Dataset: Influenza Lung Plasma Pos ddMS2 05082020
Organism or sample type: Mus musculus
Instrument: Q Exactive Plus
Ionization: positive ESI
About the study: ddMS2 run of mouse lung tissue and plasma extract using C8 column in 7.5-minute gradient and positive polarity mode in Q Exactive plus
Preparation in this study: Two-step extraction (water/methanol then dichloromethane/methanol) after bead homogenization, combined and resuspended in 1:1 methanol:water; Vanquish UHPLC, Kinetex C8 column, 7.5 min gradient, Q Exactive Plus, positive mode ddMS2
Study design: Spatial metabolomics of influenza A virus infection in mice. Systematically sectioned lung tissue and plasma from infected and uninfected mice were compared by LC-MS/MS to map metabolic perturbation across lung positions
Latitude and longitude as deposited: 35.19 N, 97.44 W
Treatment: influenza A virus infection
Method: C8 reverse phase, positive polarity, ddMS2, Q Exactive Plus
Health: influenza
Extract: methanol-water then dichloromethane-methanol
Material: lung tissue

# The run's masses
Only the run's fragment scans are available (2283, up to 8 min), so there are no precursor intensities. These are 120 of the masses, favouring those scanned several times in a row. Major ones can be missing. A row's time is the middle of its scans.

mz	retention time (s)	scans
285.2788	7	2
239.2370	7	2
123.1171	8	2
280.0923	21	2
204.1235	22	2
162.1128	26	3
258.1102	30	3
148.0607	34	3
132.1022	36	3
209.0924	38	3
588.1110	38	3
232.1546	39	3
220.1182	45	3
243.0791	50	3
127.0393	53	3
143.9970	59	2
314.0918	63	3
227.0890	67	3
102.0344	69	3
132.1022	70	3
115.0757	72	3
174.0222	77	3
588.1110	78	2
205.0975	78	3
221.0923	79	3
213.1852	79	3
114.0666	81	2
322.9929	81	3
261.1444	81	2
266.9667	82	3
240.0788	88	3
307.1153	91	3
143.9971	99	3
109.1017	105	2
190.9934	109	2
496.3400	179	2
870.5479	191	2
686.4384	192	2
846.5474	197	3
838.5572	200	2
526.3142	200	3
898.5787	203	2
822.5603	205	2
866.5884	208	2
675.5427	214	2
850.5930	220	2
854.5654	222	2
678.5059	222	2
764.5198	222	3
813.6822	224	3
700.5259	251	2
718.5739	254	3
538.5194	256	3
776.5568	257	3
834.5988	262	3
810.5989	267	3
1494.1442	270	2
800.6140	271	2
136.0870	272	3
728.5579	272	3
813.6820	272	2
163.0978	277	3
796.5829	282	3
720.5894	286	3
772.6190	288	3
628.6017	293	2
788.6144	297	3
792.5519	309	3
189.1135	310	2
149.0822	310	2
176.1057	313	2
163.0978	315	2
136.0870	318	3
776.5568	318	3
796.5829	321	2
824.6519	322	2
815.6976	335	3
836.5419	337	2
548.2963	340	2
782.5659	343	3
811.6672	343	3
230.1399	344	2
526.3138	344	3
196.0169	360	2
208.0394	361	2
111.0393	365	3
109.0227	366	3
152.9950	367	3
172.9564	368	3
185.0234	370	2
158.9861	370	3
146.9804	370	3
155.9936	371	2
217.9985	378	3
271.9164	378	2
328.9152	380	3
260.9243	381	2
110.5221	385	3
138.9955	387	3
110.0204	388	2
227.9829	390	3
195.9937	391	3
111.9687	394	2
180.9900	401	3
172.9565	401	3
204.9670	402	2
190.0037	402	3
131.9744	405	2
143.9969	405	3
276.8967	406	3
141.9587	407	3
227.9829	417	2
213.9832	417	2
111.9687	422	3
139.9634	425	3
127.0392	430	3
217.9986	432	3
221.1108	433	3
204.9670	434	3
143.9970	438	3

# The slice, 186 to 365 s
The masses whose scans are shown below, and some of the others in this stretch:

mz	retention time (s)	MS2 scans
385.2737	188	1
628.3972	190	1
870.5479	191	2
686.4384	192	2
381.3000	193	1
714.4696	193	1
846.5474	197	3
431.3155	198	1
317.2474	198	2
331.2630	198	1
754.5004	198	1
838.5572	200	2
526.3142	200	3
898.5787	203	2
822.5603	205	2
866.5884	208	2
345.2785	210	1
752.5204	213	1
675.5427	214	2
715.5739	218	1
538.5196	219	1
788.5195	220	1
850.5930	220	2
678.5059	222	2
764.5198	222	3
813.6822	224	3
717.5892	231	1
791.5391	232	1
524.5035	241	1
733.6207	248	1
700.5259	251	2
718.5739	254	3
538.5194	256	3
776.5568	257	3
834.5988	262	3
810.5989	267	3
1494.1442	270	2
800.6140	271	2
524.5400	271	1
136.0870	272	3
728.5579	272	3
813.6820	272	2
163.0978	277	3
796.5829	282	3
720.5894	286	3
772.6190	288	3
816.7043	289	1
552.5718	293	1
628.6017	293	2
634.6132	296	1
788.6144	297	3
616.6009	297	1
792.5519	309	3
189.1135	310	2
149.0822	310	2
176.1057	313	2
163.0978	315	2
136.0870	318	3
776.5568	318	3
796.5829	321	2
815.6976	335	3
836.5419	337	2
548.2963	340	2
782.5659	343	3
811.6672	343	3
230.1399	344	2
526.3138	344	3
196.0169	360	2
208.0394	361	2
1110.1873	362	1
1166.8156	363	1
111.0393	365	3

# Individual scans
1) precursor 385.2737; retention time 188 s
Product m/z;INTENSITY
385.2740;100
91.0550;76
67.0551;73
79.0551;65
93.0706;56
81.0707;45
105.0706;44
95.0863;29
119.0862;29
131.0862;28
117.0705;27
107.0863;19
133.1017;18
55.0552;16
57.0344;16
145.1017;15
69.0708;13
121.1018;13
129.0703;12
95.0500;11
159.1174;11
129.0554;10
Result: Composition C25H37O3+; not identified further. (p = 0.99).
Assigned peaks: 385.2740: precursor; 159.1174: C12H15+; 145.1017: C11H13+; 133.1017: C10H13+; 131.0862: C10H11+; 129.0703: C10H9+; 129.0554: C6H9O3+; 121.1018: C9H13+; 119.0862: C9H11+; 117.0705: C9H9+; 107.0863: C8H11+; 105.0706: C8H9+; 95.0863: C7H11+; 95.0500: C6H7O+; 93.0706: C7H9+; 91.0550: C7H7+; 81.0707: C6H9+; 79.0551: C6H7+; 69.0708: C5H9+; 67.0551: C5H7+; 57.0344: C3H5O+; 55.0552: C4H7+

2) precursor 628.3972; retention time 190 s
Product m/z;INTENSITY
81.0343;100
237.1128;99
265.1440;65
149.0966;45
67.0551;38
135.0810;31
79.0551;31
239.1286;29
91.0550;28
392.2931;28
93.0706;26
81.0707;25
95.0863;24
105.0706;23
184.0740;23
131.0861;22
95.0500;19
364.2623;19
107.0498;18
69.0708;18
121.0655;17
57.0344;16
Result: Formula candidates: C33H59NO8P+, score 0.50. If right, neutral C33H58NO8P, [M+H]+. If C33H59NO8P+: assigned ions: 392.2931 C20H43NO4P+, 364.2623 C18H39NO4P+, 265.1440 C15H21O4+, 239.1286 C13H19O4+, 237.1128 C13H17O4+, 184.0740 C5H15NO4P+, 149.0966 C10H13O+, 135.0810 C9H11O+, 131.0861 C10H11+, 121.0655 C8H9O+, 107.0498 C7H7O+, 105.0706 C8H9+, 95.0863 C7H11+, 95.0500 C6H7O+, 93.0706 C7H9+, 91.0550 C7H7+, 81.0707 C6H9+, 81.0343 C5H5O+, 79.0551 C6H7+, 69.0708 C5H9+, 67.0551 C5H7+, 57.0344 C3H5O+.

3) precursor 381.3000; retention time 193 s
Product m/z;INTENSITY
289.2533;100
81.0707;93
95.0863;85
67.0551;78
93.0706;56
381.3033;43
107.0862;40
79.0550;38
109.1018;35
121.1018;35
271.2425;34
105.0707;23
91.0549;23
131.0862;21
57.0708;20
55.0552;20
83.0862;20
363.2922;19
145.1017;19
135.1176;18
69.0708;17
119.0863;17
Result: C23H41O4+; most likely C23H40O4 as [M+H]+. No structure assigned. (p = 0.97). Class: Glycerolipids.
Assigned peaks: 381.3033: precursor; 363.2922: C23H39O3+ loss of H2O; 289.2533: C20H33O+ loss of C3H8O3; 271.2425: C20H31+; 145.1017: C11H13+; 135.1176: C10H15+; 131.0862: C10H11+; 121.1018: C9H13+; 119.0863: C9H11+; 109.1018: C8H13+; 107.0862: C8H11+; 105.0707: C8H9+; 95.0863: C7H11+; 93.0706: C7H9+; 91.0549: C7H7+; 83.0862: C6H11+; 81.0707: C6H9+; 79.0550: C6H7+; 69.0708: C5H9+; 67.0551: C5H7+; 57.0708: C4H9+; 55.0552: C4H7+

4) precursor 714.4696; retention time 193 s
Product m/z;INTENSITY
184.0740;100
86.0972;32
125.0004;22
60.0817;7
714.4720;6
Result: Composition C38H69NO9P+; not identified further. (p = 0.90). Class: Glycerophospholipids.
Assigned peaks: 714.4720: precursor; 184.0740: C5H15NO4P+; 125.0004: C2H6O4P+; 86.0972: C5H12N+; 60.0817: C3H10N+

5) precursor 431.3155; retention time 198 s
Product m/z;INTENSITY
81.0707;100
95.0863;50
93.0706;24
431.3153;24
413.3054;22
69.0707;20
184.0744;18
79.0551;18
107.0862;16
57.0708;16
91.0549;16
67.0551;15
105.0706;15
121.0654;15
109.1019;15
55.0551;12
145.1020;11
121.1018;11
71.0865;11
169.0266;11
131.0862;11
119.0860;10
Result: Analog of Ergosterol peroxide (CC(C)C(C)C=CC(C)C1CCC2C1(C)CCC1C23C=CC2(CC(O)CCC12C)OO3); mass difference +1.9793, +O -CH2. (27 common, 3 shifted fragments) That gives C27H42O4 ([M+H]+). Treat the relationship as a lead only.
Assigned peaks: 431.3153: precursor; 145.1020: C11H13+; 131.0862: C10H11+; 121.1018: C9H13+; 121.0654: C8H9O+; 119.0860: C9H11+; 109.1019: C8H13+; 107.0862: C8H11+; 105.0706: C8H9+; 95.0863: C7H11+; 93.0706: C7H9+; 91.0549: C7H7+; 81.0707: C6H9+; 79.0551: C6H7+; 69.0707: C5H9+; 67.0551: C5H7+; 57.0708: C4H9+; 55.0551: C4H7+

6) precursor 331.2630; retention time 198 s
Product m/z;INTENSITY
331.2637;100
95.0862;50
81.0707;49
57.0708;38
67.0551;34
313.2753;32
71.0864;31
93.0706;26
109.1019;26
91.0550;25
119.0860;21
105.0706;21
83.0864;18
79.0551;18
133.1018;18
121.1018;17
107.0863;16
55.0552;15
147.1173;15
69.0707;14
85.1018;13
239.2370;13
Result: Composition C22H35O2+; not identified further. (p = 0.99).
Assigned peaks: 331.2637: precursor; 147.1173: C11H15+; 133.1018: C10H13+; 121.1018: C9H13+; 119.0860: C9H11+; 109.1019: C8H13+; 107.0863: C8H11+; 105.0706: C8H9+; 95.0862: C7H11+; 93.0706: C7H9+; 91.0550: C7H7+; 85.1018: C6H13+; 83.0864: C6H11+; 81.0707: C6H9+; 79.0551: C6H7+; 71.0864: C5H11+; 69.0707: C5H9+; 67.0551: C5H7+; 57.0708: C4H9+; 55.0552: C4H7+

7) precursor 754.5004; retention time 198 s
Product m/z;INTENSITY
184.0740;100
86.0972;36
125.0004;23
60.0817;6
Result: Small ions: 86.0972 C5H12N+, 60.0817 C3H10N+.

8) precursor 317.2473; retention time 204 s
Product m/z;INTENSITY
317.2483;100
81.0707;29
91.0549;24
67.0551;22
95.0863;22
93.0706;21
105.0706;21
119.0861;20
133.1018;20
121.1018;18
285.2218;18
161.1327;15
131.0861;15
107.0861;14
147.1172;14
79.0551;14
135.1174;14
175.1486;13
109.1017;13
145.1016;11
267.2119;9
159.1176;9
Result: Composition C21H33O2+; not identified further. (p = 1.00).
Assigned peaks: 317.2483: precursor; 285.2218: C20H29O+ loss of CH4O; 267.2119: C20H27+; 175.1486: C13H19+; 161.1327: C12H17+; 159.1176: C12H15+; 147.1172: C11H15+; 145.1016: C11H13+; 135.1174: C10H15+; 133.1018: C10H13+; 131.0861: C10H11+; 121.1018: C9H13+; 119.0861: C9H11+; 109.1017: C8H13+; 107.0861: C8H11+; 105.0706: C8H9+; 95.0863: C7H11+; 93.0706: C7H9+; 91.0549: C7H7+; 81.0707: C6H9+; 79.0551: C6H7+; 67.0551: C5H7+

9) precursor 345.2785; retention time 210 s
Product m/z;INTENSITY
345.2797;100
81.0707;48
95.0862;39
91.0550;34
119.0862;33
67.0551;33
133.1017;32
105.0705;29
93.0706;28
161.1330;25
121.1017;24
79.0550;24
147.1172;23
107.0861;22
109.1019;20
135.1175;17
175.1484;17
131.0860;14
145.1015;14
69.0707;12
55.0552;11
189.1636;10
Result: Tentatively the lipid FA 22:4;O methyl ester (C23H38O3, [M+H-H2O]+). (p = 0.58).
Assigned peaks: 345.2797: precursor; 175.1484: C13H19+; 161.1330: C12H17+; 147.1172: C11H15+; 145.1015: C11H13+; 135.1175: C10H15+; 133.1017: C10H13+; 131.0860: C10H11+; 121.1017: C9H13+; 119.0862: C9H11+; 109.1019: C8H13+; 107.0861: C8H11+; 105.0705: C8H9+; 95.0862: C7H11+; 93.0706: C7H9+; 91.0550: C7H7+; 81.0707: C6H9+; 79.0550: C6H7+; 69.0707: C5H9+; 67.0551: C5H7+; 55.0552: C4H7+

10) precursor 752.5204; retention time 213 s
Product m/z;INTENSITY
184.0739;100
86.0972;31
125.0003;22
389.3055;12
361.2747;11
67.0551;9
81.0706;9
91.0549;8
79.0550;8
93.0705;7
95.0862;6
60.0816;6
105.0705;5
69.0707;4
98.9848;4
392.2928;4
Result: Fragments are those of a phosphatidylcholine. Mass fits PC 34:5, C42H74NO8P, as [M+H]+.
Assigned peaks: 361.2747: C23H37O3+; 184.0739: C5H15NO4P+; 125.0003: C2H6O4P+; 105.0705: C8H9+; 98.9848: H4O4P+; 95.0862: C7H11+; 93.0705: C7H9+; 91.0549: C7H7+; 86.0972: C5H12N+; 81.0706: C6H9+; 79.0550: C6H7+; 69.0707: C5H9+; 67.0551: C5H7+; 60.0816: C3H10N+

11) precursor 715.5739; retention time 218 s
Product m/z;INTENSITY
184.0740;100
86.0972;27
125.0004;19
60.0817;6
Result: sphingomyelin; SM 35:2;O2; C40H79N2O6P; [M+H]+.
Assigned peaks: 184.0740: C5H15NO4P+; 125.0004: C2H6O4P+; 86.0972: C5H12N+; 60.0817: C3H10N+

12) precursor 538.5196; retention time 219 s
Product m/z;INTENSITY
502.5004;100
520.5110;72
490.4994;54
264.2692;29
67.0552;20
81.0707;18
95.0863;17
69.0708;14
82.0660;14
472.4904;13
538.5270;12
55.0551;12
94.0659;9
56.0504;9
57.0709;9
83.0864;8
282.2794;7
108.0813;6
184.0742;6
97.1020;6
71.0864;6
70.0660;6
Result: C34H68NO3+; most likely C34H67NO3 as [M+H]+. No structure assigned. (p = 0.97). Class: Organooxygen compounds.
Assigned peaks: 538.5270: precursor; 520.5110: C34H66NO2+ loss of H2O; 502.5004: C34H64NO+ loss of 2 H2O; 490.4994: C33H64NO+ loss of CH4O2; 472.4904: C33H62N+; 264.2692: C18H34N+; 108.0813: C7H10N+; 97.1020: C7H13+; 95.0863: C7H11+; 94.0659: C6H8N+; 83.0864: C6H11+; 82.0660: C5H8N+; 81.0707: C6H9+; 71.0864: C5H11+; 70.0660: C4H8N+; 69.0708: C5H9+; 67.0552: C5H7+; 57.0709: C4H9+; 56.0504: C3H6N+; 55.0551: C4H7+

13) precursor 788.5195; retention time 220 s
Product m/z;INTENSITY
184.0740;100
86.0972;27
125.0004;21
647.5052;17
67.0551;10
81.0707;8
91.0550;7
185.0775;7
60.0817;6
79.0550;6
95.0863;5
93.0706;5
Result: Formula only (level 4): ion C45H75NO8P+; adduct uncertain.
Assigned peaks: 184.0740: C5H15NO4P+; 125.0004: C2H6O4P+; 95.0863: C7H11+; 93.0706: C7H9+; 91.0550: C7H7+; 86.0972: C5H12N+; 81.0707: C6H9+; 79.0550: C6H7+; 67.0551: C5H7+; 60.0817: C3H10N+

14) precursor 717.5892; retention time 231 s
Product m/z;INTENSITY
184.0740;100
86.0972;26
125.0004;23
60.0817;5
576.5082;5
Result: sphingomyelin; SM 35:1;O2; C40H81N2O6P; [M+H]+.
Assigned peaks: 184.0740: C5H15NO4P+; 125.0004: C2H6O4P+; 86.0972: C5H12N+; 60.0817: C3H10N+

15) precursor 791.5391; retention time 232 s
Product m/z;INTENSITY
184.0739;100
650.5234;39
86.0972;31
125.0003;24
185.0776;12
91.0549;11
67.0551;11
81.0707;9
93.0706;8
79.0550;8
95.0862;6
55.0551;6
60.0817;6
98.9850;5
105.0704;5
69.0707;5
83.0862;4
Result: Best ion formula, uncertain: C45H77NO8P+. (p = 0.84) Class: Glycerophospholipids. The selected precursor is its M+1 isotope peak.

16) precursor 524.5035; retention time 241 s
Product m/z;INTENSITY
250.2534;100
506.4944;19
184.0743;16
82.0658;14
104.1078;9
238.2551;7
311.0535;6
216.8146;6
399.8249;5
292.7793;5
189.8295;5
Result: Formula C33H65NO3 ([M+H]+), rings plus double bonds: 2. No structure assigned.
Assigned peaks: 506.4944: C33H64NO2+ loss of H2O; 250.2534: C17H32N+; 238.2551: C16H32N+; 104.1078: C5H14NO+; 82.0658: C5H8N+

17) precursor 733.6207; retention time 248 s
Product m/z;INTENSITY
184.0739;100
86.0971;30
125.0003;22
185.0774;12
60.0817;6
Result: [M+H]+ of SM 36:0;O2, C41H85N2O6P (rule-based lipid annotation). Sum composition; the individual chains are not resolved.
Assigned peaks: 184.0739: C5H15NO4P+; 125.0003: C2H6O4P+; 86.0971: C5H12N+; 60.0817: C3H10N+

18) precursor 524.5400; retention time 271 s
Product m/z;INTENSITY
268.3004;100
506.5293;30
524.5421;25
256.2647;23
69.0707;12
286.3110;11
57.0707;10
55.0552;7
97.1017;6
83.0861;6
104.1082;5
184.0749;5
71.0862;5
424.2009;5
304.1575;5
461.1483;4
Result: C34H70NO2+; most likely C34H69NO2 as [M+H]+. No structure assigned. (p = 0.95).
Assigned peaks: 524.5421: precursor; 286.3110: C18H40NO+; 268.3004: C18H38N+; 256.2647: C16H34NO+; 104.1082: C5H14NO+; 97.1017: C7H13+; 83.0861: C6H11+; 71.0862: C5H11+; 69.0707: C5H9+; 57.0707: C4H9+; 55.0552: C4H7+

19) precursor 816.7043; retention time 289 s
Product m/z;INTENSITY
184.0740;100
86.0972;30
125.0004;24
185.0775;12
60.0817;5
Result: Tentatively the lipid SM 42:1;O2 (C47H95N2O6P, [M+H]+). The selected precursor is its M+1 isotope peak. (p = 0.59)

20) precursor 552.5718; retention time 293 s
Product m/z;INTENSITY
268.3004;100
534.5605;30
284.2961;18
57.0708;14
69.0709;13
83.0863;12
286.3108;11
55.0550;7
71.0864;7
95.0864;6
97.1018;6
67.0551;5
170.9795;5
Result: C36H74NO2+; most likely C36H73NO2 as [M+H]+. No structure assigned. (p = 0.92).
Assigned peaks: 284.2961: C18H38NO+; 268.3004: C18H38N+; 97.1018: C7H13+; 95.0864: C7H11+; 83.0863: C6H11+; 71.0864: C5H11+; 69.0709: C5H9+; 67.0551: C5H7+; 57.0708: C4H9+; 55.0550: C4H7+

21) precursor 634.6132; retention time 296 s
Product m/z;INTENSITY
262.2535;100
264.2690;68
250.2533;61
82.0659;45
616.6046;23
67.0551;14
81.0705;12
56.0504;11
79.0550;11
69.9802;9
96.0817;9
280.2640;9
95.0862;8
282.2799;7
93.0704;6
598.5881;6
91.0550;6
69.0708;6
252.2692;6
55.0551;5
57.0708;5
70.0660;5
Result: [M+H]+ of Cer 41:2;O2, C41H79NO3 (rule-based lipid annotation).
Assigned peaks: 616.6046: C41H78NO2+ loss of H2O; 282.2799: C18H36NO+; 280.2640: C18H34NO+; 264.2690: C18H34N+; 262.2535: C18H32N+; 252.2692: C17H34N+; 250.2533: C17H32N+; 96.0817: C6H10N+; 95.0862: C7H11+; 93.0704: C7H9+; 91.0550: C7H7+; 82.0659: C5H8N+; 81.0705: C6H9+; 79.0550: C6H7+; 70.0660: C4H8N+; 69.0708: C5H9+; 67.0551: C5H7+; 57.0708: C4H9+; 56.0504: C3H6N+; 55.0551: C4H7+

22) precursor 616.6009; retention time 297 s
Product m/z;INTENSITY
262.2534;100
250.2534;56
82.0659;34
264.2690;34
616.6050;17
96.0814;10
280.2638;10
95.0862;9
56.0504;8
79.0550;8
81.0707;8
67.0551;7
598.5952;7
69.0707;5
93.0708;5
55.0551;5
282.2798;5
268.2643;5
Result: Appears at about the same time as scan 21, and the two masses fit one molecule, C41H79NO3, as [M+H]+ there and [M+H-H2O]+ here. That would make the ion C41H78NO2+.
Assigned peaks: 616.6050: precursor; 598.5952: C41H76NO+ loss of H2O; 282.2798: C18H36NO+; 268.2643: C17H34NO+; 264.2690: C18H34N+; 262.2534: C18H32N+; 250.2534: C17H32N+; 96.0814: C6H10N+; 95.0862: C7H11+; 93.0708: C7H9+; 82.0659: C5H8N+; 81.0707: C6H9+; 79.0550: C6H7+; 69.0707: C5H9+; 67.0551: C5H7+; 56.0504: C3H6N+; 55.0551: C4H7+

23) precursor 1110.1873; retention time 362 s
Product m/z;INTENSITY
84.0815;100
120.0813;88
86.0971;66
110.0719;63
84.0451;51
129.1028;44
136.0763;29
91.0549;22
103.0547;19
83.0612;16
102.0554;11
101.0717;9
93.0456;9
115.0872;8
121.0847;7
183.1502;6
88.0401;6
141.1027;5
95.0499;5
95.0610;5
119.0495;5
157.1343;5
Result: Small ions: 120.0813 C8H10N+, 115.0872 C5H11N2O+, 110.0719 C5H8N3+, 103.0547 C8H7+, 102.0554 C4H8NO2+, 101.0717 C4H9N2O+, 95.0499 C6H7O+, 93.0456 C5H5N2+, 91.0549 C7H7+, 88.0401 C3H6NO2+, 86.0971 C5H12N+, 84.0815 C5H10N+, 84.0451 C4H6NO+, 83.0612 C4H7N2+. Possible markers: 120.0813 (phenylalanine immonium), 110.0719 (histidine immonium), 91.0549 (benzyl or tropylium).

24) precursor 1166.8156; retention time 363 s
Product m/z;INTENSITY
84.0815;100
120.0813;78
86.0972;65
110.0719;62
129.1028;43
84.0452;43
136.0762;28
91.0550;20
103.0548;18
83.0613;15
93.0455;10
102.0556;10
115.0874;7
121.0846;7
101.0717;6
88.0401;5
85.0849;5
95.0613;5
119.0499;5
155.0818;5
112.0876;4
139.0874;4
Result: Small ions: 120.0813 C8H10N+, 115.0874 C5H11N2O+, 110.0719 C5H8N3+, 103.0548 C8H7+, 102.0556 C4H8NO2+, 101.0717 C4H9N2O+, 93.0455 C5H5N2+, 91.0550 C7H7+, 88.0401 C3H6NO2+, 86.0972 C5H12N+, 84.0815 C5H10N+, 84.0452 C4H6NO+, 83.0613 C4H7N2+. Possible markers: 120.0813 (phenylalanine immonium), 110.0719 (histidine immonium), 91.0550 (benzyl or tropylium).

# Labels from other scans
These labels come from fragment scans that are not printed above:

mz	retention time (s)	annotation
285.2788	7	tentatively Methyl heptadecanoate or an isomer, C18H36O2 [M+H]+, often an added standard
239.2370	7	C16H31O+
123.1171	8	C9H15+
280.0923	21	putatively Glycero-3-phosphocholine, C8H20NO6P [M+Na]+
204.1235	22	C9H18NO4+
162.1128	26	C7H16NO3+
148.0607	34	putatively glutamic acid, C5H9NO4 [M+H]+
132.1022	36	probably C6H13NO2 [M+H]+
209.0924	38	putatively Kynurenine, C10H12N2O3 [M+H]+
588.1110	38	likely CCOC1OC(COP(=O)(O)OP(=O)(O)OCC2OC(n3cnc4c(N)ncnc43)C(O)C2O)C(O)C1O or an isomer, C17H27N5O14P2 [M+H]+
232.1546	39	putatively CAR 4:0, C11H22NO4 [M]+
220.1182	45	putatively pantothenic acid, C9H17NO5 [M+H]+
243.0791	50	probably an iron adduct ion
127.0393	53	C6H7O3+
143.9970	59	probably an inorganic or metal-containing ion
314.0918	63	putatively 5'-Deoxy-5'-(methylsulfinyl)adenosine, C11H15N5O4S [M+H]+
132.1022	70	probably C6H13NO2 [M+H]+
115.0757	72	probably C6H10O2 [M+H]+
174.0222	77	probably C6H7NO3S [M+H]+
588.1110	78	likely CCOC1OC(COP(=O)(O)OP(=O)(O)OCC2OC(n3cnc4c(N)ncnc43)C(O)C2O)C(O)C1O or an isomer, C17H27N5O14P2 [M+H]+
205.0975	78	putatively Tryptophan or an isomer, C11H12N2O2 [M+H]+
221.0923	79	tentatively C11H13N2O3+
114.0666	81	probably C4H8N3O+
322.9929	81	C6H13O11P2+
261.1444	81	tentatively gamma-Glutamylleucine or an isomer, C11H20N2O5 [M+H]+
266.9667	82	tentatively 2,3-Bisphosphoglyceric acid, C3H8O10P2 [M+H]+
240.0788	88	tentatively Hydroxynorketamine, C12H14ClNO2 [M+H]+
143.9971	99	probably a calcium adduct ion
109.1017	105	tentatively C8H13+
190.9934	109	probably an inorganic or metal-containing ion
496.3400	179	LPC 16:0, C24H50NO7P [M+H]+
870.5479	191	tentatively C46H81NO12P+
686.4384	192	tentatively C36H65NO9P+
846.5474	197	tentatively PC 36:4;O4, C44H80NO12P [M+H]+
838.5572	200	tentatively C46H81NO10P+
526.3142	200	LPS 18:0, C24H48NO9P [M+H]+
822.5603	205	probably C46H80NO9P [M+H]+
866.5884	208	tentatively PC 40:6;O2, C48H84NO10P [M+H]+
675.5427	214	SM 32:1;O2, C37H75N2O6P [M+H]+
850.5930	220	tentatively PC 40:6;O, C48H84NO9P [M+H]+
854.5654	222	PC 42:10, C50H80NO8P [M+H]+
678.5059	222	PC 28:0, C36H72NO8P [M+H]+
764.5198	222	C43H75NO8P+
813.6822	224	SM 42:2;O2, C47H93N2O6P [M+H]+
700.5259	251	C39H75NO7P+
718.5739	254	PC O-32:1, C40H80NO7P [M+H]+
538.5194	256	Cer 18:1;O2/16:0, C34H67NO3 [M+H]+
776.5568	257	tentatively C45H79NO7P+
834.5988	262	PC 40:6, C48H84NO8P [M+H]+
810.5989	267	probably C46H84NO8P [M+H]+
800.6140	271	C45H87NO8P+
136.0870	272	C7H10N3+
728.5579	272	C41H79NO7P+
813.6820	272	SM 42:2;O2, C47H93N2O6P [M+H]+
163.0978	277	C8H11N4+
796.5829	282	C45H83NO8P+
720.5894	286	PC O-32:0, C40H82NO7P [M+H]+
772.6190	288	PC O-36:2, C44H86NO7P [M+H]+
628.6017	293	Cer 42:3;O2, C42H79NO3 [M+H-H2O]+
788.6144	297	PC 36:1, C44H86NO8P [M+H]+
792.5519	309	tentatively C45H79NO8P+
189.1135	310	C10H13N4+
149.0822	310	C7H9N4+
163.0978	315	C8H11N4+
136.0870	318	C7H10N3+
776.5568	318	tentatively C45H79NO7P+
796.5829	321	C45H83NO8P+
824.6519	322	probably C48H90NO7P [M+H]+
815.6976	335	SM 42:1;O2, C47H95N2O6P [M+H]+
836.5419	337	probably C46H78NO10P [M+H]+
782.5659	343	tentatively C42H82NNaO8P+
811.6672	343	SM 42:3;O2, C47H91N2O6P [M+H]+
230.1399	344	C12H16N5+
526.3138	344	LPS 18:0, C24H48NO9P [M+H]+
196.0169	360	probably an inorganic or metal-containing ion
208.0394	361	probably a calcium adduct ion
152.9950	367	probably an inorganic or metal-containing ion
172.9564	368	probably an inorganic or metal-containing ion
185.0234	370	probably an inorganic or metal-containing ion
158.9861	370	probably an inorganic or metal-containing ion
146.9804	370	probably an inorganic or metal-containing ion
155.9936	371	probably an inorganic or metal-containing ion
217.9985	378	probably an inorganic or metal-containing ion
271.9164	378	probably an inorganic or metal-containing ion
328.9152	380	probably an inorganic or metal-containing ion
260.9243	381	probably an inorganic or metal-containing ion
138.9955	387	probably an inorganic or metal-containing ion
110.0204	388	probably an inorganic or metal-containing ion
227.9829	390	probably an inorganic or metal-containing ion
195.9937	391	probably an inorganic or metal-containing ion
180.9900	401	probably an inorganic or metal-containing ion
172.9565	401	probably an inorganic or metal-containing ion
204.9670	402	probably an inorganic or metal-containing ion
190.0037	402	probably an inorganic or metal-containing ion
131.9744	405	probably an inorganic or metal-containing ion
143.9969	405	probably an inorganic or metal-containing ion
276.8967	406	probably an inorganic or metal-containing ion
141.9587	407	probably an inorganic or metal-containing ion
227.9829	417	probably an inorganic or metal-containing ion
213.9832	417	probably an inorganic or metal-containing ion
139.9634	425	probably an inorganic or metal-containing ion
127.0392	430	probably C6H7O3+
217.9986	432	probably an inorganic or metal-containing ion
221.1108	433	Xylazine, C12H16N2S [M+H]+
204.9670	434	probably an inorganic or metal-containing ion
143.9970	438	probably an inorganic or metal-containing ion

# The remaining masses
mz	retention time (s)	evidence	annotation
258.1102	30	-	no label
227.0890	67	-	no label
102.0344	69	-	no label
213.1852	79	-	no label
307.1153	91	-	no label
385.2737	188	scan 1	C25H37O3+
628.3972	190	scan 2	no label
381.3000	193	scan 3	probably C23H40O4 [M+H]+
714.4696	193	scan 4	C38H69NO9P+
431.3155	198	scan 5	probably C27H42O4 [M+H]+
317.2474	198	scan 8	C21H33O2+
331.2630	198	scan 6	C22H35O2+
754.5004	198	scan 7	no label
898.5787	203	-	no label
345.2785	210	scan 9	tentatively FA 22:4;O methyl ester, C23H38O3 [M+H-H2O]+
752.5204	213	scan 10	PC 34:5, C42H74NO8P [M+H]+
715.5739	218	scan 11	SM 35:2;O2, C40H79N2O6P [M+H]+
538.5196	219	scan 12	probably C34H67NO3 [M+H]+
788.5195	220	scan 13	C45H75NO8P+
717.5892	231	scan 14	SM 35:1;O2, C40H81N2O6P [M+H]+
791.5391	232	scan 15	perhaps an isotope peak of C45H77NO8P+
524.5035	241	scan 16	probably C33H65NO3 [M+H]+
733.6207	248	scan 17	SM 36:0;O2, C41H85N2O6P [M+H]+
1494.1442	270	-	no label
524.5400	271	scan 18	probably C34H69NO2 [M+H]+
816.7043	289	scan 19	perhaps an isotope peak of C47H96N2O6P+
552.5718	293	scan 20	probably C36H73NO2 [M+H]+
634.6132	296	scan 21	Cer 41:2;O2, C41H79NO3 [M+H]+
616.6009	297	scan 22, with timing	probably [M+H-H2O]+ of the molecule that gives 634.6132 (Cer 41:2;O2)
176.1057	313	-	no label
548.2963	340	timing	probably [M+Na]+ of the molecule that gives 526.3138 (LPS 18:0)
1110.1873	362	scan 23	no label
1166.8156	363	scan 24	no label
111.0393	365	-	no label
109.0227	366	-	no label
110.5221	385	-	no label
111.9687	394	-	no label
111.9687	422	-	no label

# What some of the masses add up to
- At 296 s, 2 masses probably come from one molecule, Cer 41:2;O2 (C41H79NO3): 634.6132 [M+H]+ and 616.6009 [M+H-H2O]+.
- At 344 s, 2 masses probably come from one molecule, LPS 18:0 (C24H48NO9P): 526.3138 [M+H]+ and 548.2963 [M+Na]+.